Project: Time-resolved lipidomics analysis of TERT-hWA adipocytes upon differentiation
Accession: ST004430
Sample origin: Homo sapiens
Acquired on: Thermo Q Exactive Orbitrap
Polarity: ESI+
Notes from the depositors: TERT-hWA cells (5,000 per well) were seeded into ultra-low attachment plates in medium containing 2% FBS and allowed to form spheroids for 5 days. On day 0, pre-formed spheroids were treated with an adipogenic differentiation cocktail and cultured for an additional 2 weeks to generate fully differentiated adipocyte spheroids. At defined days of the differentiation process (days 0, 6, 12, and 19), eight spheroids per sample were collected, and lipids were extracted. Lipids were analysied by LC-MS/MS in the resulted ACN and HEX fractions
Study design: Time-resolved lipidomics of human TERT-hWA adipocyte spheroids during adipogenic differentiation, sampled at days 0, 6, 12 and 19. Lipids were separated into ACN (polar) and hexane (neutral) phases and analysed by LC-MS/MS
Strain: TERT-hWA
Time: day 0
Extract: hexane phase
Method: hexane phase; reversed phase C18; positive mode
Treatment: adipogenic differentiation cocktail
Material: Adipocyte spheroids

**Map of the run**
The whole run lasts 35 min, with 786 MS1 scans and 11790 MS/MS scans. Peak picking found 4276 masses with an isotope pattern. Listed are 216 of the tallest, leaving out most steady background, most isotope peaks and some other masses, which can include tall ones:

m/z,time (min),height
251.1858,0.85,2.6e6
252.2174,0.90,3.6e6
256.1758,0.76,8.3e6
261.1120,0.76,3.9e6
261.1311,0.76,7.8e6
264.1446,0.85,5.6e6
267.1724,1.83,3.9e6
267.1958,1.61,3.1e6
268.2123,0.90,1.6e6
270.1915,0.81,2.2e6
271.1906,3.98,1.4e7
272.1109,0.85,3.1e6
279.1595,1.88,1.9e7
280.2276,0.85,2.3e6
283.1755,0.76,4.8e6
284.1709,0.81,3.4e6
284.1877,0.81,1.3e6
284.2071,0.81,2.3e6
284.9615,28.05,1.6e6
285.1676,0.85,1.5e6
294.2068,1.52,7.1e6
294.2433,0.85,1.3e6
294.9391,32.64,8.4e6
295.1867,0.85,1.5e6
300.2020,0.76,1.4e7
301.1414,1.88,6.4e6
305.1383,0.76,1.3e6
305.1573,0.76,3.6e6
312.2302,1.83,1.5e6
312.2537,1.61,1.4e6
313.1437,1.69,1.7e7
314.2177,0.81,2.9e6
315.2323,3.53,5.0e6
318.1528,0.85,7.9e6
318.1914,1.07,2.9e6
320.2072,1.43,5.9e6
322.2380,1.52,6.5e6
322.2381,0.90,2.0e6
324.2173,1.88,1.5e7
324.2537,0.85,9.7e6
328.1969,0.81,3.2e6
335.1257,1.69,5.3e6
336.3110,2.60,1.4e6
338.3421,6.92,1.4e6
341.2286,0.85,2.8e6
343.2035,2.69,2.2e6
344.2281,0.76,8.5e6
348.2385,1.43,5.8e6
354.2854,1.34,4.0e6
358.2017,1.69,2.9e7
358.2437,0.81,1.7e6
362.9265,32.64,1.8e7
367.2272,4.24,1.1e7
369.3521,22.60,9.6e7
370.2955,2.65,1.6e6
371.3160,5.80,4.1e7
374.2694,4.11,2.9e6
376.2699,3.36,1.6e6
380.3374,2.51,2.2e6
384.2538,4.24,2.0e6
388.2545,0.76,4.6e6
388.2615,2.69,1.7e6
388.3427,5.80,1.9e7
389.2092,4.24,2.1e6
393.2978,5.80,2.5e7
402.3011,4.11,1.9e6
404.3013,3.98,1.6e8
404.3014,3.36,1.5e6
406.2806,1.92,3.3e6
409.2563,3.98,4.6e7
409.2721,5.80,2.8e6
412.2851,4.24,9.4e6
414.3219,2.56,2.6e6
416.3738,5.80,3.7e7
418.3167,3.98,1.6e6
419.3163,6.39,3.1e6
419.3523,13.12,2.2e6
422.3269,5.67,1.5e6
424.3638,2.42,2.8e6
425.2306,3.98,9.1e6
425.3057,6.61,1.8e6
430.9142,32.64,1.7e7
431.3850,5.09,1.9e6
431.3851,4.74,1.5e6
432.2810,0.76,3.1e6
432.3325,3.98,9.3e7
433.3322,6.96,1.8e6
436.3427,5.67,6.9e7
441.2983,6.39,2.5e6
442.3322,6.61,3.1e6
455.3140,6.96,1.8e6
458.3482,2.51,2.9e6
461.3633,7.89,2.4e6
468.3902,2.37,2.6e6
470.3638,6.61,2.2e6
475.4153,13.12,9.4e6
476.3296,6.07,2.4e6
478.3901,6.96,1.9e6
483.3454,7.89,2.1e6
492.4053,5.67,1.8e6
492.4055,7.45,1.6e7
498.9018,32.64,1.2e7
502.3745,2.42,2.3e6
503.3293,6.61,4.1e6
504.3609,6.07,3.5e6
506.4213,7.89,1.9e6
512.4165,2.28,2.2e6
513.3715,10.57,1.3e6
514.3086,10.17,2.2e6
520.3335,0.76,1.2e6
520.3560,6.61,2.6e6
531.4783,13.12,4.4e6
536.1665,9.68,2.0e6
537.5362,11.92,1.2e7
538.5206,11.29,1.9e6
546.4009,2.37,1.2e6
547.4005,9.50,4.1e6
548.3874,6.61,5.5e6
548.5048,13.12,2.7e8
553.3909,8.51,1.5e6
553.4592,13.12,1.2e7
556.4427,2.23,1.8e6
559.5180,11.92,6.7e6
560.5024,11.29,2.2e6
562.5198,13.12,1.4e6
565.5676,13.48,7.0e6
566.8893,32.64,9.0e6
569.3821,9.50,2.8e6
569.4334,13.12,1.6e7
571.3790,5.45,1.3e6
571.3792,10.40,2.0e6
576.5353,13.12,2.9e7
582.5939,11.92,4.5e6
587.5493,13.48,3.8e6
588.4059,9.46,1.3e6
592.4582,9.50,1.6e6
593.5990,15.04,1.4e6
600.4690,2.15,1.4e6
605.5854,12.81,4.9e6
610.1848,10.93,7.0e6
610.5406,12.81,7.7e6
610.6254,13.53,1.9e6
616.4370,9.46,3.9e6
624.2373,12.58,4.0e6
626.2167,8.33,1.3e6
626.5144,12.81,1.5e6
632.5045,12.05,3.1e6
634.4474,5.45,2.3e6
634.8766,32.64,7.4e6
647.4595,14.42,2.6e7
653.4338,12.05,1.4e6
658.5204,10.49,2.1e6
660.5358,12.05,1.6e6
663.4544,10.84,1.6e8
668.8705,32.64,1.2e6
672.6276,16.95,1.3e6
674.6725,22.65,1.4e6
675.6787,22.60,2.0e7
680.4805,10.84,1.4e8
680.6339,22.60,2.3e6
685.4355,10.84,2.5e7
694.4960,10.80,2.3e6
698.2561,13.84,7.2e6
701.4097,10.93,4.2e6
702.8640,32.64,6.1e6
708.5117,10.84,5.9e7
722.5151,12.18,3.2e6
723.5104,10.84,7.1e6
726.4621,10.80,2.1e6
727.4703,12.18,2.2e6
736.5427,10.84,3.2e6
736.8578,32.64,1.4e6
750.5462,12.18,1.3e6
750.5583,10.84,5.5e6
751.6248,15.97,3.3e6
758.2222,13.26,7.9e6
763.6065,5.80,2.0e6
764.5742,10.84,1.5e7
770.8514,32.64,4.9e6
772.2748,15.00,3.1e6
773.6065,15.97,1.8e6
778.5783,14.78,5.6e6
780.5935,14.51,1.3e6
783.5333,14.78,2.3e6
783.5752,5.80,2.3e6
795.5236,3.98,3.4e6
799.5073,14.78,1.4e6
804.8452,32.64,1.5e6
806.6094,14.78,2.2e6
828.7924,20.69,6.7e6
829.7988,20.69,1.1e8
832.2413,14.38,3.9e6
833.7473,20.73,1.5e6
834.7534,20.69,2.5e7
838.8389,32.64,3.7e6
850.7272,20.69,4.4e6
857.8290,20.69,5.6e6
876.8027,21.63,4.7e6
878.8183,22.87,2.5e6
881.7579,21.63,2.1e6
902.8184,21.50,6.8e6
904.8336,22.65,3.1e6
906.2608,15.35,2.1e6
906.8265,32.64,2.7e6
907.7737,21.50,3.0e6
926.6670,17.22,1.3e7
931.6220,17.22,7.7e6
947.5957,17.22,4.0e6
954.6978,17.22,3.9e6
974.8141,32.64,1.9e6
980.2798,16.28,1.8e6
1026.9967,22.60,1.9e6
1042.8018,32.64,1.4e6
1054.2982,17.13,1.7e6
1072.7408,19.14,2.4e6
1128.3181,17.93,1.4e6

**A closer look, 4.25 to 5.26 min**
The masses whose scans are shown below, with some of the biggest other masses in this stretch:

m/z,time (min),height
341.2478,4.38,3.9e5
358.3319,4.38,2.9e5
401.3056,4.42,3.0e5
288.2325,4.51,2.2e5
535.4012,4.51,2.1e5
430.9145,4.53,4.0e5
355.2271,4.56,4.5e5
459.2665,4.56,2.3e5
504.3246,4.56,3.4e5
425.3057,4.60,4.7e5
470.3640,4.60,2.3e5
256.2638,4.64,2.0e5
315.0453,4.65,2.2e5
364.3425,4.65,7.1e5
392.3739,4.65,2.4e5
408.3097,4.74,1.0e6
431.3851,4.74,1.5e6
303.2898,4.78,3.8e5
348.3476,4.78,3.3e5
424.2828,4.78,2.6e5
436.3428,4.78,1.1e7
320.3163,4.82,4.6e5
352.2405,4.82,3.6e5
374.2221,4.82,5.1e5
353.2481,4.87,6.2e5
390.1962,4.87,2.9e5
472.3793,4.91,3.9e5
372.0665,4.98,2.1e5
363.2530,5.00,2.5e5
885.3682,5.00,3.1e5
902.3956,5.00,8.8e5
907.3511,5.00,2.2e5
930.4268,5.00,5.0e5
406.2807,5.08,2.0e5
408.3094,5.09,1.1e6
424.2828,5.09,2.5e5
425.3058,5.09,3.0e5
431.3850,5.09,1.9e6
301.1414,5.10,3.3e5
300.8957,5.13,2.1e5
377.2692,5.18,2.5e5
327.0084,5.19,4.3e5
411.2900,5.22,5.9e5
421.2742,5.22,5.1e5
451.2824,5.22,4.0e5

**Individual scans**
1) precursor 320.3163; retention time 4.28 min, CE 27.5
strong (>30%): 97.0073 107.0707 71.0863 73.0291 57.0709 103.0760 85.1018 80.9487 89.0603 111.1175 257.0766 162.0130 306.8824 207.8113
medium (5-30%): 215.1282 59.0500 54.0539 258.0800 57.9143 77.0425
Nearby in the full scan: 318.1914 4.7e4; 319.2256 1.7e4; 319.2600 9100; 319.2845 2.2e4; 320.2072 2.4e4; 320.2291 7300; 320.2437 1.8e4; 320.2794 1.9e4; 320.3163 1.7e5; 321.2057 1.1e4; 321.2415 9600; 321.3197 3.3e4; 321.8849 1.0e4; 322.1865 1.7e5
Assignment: Tentative composition C18H42NO3+.
Peak assignments: 57.0709 C4H9+; 59.0500 C3H7O+; 71.0863 C5H11+; 73.0291 C3H5O2+; 85.1018 C6H13+; 103.0760 C5H11O2+; 107.0707 C4H11O3+; 111.1175 C8H15+
Ranked candidates for C18H38O3 [M+NH4]+: 2-(2-tetradecoxyethoxy)ethanol, CCCCCCCCCCCCCCOCCOCCO: 0.06; 7-(7-hydroxy-6,6-dimethylheptoxy)-2,2-dimethylheptan-1-ol, CC(C)(CO)CCCCCOCCCCCC(C)(C)CO: 0.05; other: 0.89

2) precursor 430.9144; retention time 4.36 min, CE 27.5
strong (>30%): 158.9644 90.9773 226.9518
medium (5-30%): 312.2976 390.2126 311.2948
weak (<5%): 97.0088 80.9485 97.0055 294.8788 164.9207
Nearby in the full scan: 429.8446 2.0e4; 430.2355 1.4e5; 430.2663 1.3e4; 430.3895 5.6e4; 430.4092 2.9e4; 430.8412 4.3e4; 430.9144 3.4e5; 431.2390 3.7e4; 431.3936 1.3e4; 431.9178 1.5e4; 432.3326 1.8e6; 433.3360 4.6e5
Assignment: Reads as salt cluster ion.

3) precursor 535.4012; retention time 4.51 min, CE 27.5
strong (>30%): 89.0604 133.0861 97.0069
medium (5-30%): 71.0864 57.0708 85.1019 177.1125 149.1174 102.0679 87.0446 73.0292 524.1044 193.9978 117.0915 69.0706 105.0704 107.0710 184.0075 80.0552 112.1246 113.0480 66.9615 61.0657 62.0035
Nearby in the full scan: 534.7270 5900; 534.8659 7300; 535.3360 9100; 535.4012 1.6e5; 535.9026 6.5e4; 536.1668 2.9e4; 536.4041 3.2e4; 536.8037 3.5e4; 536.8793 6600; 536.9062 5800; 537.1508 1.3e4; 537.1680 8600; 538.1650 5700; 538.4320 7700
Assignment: Fragments with one fitting formula: 149.1174 C7H17O3+, 133.0861 C6H13O3+, 117.0915 C6H13O2+, 107.0710 C4H11O3+, 105.0704 C8H9+, 89.0604 C4H9O2+, 87.0446 C4H7O2+, 85.1019 C6H13+. Formula: undetermined. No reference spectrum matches.

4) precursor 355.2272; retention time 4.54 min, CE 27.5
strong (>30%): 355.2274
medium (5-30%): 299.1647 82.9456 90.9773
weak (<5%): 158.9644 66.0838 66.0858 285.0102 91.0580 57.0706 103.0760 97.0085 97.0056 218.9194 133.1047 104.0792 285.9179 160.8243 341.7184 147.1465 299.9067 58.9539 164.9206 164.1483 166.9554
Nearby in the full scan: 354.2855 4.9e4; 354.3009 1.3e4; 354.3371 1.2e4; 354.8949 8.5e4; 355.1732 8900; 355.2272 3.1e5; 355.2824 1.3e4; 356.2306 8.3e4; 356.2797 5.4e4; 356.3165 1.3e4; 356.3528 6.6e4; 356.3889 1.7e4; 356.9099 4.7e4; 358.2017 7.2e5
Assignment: Losses from the precursor: C4H8 to 299.1647. Fragments with one fitting formula: 103.0760 C5H11O2+. Formula: undetermined. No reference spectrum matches.

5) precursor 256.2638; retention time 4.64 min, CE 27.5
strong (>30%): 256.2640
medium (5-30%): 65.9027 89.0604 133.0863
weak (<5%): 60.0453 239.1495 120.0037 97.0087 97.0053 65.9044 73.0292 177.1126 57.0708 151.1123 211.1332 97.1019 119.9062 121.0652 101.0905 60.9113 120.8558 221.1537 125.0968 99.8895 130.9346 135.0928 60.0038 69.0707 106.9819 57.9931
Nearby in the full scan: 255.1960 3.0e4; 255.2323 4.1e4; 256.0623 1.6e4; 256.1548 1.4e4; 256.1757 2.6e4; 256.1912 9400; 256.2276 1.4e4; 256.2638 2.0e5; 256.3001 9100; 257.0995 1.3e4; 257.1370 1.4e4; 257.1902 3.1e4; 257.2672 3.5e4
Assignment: Tentative composition C16H34NO+. This spectrum alone may not be enough to confirm it.

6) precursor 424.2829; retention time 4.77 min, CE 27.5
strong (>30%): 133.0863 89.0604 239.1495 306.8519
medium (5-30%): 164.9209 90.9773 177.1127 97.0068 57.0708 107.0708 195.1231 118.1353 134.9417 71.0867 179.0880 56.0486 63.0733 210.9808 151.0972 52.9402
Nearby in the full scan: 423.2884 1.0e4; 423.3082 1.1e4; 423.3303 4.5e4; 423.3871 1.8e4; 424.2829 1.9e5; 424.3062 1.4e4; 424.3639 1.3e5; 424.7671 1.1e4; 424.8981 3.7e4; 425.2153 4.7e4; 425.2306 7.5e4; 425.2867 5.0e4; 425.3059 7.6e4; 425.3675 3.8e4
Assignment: Ranked ion formulas (unconfirmed): C20H43NO6P+, score 0.69. Top candidate: [M+H]+ of C20H42NO6P. If C20H43NO6P+: fragment formulas: 133.0863 C6H13O3+, 107.0708 C4H11O3+, 89.0604 C4H9O2+, 71.0867 C5H11+, 57.0708 C4H9+, 56.0486 C3H6N+. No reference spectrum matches.

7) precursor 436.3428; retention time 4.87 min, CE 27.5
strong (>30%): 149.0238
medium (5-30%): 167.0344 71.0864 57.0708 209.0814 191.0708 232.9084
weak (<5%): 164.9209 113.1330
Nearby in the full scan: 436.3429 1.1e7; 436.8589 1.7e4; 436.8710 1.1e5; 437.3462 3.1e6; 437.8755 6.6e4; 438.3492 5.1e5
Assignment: C26H46NO4+; most likely C26H42O4 as [M+NH4]+. No structure assigned.
Peak assignments: 57.0708 C4H9+; 71.0864 C5H11+; 149.0238 C8H5O3+; 167.0344 C8H7O4+; 191.0708 C11H11O3+; 209.0814 C11H13O4+
Ranked candidates for C26H42O4 [M+NH4]+: Dinonyl phthalate, CCCCCCCCCOC(=O)c1ccccc1C(=O)OCCCCCCCCC: 0.11; Octyl decyl phthalate, CCCCCCCCCCOC(=O)c1ccccc1C(=O)OCCCCCCCC: 0.05; 1-O-heptyl 2-O-undecyl benzene-1,2-dicarboxylate, CCCCCCCCCCCOC(=O)c1ccccc1C(=O)OCCCCCCC: 0.04; bis(2-ethylheptyl) benzene-1,2-dicarboxylate, CCCCCC(CC)COC(=O)c1ccccc1C(=O)OCC(CC)CCCCC: 0.03; other: 0.77

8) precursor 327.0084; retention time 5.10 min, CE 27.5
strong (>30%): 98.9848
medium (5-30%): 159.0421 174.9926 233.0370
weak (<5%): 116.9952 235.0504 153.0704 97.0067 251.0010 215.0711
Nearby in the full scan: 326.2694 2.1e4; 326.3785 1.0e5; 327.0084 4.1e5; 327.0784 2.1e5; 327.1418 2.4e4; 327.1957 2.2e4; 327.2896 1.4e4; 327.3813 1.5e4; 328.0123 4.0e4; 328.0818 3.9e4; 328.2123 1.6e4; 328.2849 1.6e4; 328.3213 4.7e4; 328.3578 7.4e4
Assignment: Tentative composition C9H19Cl3O4P+.

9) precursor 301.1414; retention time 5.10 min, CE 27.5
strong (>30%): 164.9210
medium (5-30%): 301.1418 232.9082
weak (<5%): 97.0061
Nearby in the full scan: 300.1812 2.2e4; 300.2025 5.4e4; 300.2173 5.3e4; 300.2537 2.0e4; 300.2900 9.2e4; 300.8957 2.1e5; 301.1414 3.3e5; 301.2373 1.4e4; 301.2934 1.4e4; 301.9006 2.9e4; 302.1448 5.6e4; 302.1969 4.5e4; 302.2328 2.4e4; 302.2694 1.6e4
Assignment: The ion is C16H22NaO4+. This ion alone may not settle the call. Much of the strong signal is not assigned to this ion.

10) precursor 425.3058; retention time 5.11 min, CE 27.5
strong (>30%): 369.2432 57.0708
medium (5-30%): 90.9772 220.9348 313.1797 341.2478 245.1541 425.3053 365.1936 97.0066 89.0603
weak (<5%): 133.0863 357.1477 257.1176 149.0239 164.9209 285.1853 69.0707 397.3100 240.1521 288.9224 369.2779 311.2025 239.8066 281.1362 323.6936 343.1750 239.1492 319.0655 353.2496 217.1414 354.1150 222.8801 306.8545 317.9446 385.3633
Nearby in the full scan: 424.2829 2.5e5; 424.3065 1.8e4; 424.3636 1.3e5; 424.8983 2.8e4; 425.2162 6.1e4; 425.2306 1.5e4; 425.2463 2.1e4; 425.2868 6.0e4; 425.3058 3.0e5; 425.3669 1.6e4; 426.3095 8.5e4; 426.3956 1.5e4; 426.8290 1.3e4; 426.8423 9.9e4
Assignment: C28H41O3+; most likely C28H40O3 as [M+H]+. No structure assigned.
Peak assignments: 57.0708 C4H9+; 149.0239 C8H5O3+; 245.1541 C16H21O2+; 257.1176 C16H17O3+; 313.1797 C20H25O3+; 341.2478 C23H33O2+ loss of C5H8O; 369.2432 C24H33O3+ loss of C4H8; 425.3053 precursor

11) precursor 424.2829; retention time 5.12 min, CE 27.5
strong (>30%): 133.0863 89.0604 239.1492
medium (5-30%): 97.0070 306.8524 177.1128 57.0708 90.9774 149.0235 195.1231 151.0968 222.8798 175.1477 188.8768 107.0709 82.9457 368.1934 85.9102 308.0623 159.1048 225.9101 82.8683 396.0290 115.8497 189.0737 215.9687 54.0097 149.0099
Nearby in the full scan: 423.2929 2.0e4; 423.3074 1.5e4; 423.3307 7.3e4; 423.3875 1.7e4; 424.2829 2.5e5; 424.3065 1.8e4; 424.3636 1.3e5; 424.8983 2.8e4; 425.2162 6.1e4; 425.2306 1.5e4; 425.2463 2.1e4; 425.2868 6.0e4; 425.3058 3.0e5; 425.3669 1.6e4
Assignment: Fragments with one fitting formula: 151.0968 C6H15O4+, 133.0863 C6H13O3+, 107.0709 C4H11O3+. Formula: undetermined. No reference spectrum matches.

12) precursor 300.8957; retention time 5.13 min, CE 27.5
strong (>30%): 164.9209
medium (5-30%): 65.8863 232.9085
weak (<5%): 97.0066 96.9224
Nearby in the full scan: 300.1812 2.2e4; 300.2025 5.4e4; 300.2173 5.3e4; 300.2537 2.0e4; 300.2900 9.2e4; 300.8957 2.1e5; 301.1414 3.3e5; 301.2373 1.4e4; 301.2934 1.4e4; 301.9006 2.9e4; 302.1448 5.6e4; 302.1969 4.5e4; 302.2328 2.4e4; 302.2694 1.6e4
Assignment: Reads as inorganic or metal-containing ion. The spectrum may be mixed.

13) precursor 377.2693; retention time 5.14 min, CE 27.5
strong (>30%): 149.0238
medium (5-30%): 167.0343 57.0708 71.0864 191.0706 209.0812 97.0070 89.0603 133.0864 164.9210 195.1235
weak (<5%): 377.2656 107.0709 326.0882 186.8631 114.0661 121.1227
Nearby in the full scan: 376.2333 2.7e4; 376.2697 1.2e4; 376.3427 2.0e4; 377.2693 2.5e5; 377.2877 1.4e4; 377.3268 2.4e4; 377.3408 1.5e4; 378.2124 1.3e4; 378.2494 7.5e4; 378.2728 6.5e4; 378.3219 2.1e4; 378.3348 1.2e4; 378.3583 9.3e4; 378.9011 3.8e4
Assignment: C23H37O4+; most likely C23H36O4 as [M+H]+. No structure assigned. Class: Benzene and substituted derivatives.
Peak assignments: 57.0708 C4H9+; 71.0864 C5H11+; 149.0238 C8H5O3+; 167.0343 C8H7O4+; 191.0706 C11H11O3+; 209.0812 C11H13O4+; 377.2656 precursor
Ranked candidates for C23H36O4 [M+H]+: 2-O-dodecyl 1-O-propyl benzene-1,2-dicarboxylate, CCCCCCCCCCCCOC(=O)c1ccccc1C(=O)OCCC: 0.11; CCCCCCCCCCCCOC(=O)c1ccc(C(=O)OCCC)cc1 (in silico): 0.05; other: 0.84

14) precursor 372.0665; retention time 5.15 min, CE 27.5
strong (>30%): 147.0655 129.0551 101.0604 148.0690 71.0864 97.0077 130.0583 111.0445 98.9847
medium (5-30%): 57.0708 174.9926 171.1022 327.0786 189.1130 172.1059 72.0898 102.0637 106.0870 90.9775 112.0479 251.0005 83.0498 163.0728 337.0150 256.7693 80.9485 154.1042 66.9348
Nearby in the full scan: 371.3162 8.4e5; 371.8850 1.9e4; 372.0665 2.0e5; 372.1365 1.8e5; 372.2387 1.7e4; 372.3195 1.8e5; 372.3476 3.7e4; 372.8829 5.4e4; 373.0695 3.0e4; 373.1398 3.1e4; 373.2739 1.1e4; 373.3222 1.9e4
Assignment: Fragments with one fitting formula: 171.1022 C9H15O3+, 147.0655 C6H11O4+, 129.0551 C6H9O3+, 111.0445 C6H7O2+, 106.0870 C4H12NO2+, 101.0604 C5H9O2+, 83.0498 C5H7O+. Ranked ion formulas (unconfirmed): C15H19NO6PS+, score 0.09. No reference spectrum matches. The spectrum may be mixed.

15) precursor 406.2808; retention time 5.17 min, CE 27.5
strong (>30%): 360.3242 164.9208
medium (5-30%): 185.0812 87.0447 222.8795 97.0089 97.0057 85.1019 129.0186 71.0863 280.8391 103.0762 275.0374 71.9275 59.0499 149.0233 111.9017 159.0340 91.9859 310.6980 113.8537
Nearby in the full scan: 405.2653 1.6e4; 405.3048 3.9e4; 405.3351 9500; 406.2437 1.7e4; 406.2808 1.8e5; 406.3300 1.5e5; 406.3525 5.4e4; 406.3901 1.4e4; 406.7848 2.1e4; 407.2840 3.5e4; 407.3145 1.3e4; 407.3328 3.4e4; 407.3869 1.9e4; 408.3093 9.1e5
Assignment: Tentative composition C20H40NO7+. Much of the strong signal is not assigned to this ion. The spectrum may be mixed.

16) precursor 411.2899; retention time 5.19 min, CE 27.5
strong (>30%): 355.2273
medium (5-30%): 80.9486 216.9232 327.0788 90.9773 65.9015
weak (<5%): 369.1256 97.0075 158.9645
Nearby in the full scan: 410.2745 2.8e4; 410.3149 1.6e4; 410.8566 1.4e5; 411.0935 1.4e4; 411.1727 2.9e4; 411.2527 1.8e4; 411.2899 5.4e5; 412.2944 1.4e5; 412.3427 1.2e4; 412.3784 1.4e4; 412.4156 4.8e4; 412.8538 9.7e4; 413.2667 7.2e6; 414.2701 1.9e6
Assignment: Losses from the precursor: C4H8 to 355.2273. Ranked ion formulas (unconfirmed): C27H39O3+, score 0.47. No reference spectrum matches.

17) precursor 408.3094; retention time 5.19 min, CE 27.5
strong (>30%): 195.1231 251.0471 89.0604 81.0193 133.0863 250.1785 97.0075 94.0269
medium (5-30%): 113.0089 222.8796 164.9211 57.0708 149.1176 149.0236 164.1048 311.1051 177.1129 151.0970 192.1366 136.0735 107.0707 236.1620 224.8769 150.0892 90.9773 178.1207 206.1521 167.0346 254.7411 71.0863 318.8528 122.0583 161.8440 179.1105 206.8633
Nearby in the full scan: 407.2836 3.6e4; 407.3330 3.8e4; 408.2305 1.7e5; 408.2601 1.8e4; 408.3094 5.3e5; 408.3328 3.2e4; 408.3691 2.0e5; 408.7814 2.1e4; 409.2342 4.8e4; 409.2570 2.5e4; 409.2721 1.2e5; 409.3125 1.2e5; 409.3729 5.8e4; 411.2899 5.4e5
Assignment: Fragments with one fitting formula: 151.0970 C6H15O4+, 149.1176 C7H17O3+, 133.0863 C6H13O3+, 107.0707 C4H11O3+, 89.0604 C4H9O2+. Formula: undetermined. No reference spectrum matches.

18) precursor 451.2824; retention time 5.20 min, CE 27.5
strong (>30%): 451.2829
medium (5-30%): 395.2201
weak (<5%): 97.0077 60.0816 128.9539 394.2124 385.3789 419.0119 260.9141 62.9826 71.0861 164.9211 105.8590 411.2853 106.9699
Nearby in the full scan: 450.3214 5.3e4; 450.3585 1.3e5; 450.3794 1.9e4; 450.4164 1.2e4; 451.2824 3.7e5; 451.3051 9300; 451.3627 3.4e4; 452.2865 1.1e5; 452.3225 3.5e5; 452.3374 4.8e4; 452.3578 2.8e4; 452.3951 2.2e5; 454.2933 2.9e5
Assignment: Losses from the precursor: C4H8 to 395.2201. Fragments with one fitting formula: 71.0861 C5H11+. Formula: undetermined. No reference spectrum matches.

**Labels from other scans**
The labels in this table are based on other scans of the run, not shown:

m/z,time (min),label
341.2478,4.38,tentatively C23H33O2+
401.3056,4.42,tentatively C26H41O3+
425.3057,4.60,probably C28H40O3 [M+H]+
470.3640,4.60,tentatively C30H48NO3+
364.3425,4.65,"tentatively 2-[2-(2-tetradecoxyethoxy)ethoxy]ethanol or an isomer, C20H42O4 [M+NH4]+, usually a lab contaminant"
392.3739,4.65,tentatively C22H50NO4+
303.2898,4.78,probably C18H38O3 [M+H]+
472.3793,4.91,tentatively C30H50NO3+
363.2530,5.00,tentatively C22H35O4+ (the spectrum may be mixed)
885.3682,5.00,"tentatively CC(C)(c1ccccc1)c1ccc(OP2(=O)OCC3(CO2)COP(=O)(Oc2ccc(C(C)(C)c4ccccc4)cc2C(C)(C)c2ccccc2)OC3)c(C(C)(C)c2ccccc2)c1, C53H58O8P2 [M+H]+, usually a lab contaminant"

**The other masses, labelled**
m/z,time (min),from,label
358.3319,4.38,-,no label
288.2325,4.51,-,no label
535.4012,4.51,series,"probably a PEG-type polymer or detergent, one of a series 44.026 Da apart in neutral mass"
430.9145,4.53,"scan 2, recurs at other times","probably a salt cluster ion (perhaps background, or a peak's tail)"
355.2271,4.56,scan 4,no label
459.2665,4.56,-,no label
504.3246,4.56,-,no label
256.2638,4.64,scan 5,tentatively C16H34NO+
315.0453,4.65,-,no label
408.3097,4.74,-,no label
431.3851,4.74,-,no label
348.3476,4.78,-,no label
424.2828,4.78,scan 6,no label
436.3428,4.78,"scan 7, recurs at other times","probably C26H42O4 [M+NH4]+ (perhaps background, or a peak's tail)"
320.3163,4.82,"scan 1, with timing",probably [M+NH4]+ of the molecule that gives 303.2898 (C18H38O3)
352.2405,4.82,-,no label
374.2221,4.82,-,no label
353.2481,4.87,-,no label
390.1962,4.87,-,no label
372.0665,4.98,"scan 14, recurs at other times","no label (perhaps background, or a peak's tail)"
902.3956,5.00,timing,"probably [M+NH4]+ of the molecule that gives 885.3682 (C53H58O8P2), usually a lab contaminant"
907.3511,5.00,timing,"probably [M+Na]+ of the molecule that gives 885.3682 (C53H58O8P2), usually a lab contaminant"
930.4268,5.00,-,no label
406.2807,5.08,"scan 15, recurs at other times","tentatively C20H40NO7+ (the spectrum may be mixed) (perhaps background, or a peak's tail)"
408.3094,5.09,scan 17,no label
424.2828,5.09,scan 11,no label
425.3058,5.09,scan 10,probably C28H40O3 [M+H]+
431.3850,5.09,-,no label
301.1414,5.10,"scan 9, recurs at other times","probably C16H22NaO4+ (the spectrum may be mixed) (perhaps background, or a peak's tail)"
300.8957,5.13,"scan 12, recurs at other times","probably an inorganic or metal-containing ion (perhaps background, or a peak's tail)"
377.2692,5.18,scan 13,probably C23H36O4 [M+H]+
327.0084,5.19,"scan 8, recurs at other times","tentatively C9H19Cl3O4P+ (perhaps background, or a peak's tail)"
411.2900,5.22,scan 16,no label
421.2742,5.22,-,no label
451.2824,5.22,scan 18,no label

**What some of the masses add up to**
- At 4.78 min, 2 masses probably come from one molecule, C18H38O3: 303.2898 [M+H]+ and 320.3163 [M+NH4]+.
- At 5.00 min, 3 masses probably come from one molecule, tentatively CC(C)(c1ccccc1)c1ccc(OP2(=O)OCC3(CO2)COP(=O)(Oc2ccc(C(C)(C)c4ccccc4)cc2C(C)(C)c2ccccc2)OC3)c(C(C)(C)c2ccccc2)c1 (C53H58O8P2), usually a lab contaminant: 885.3682 [M+H]+, 907.3511 [M+Na]+ and 902.3956 [M+NH4]+.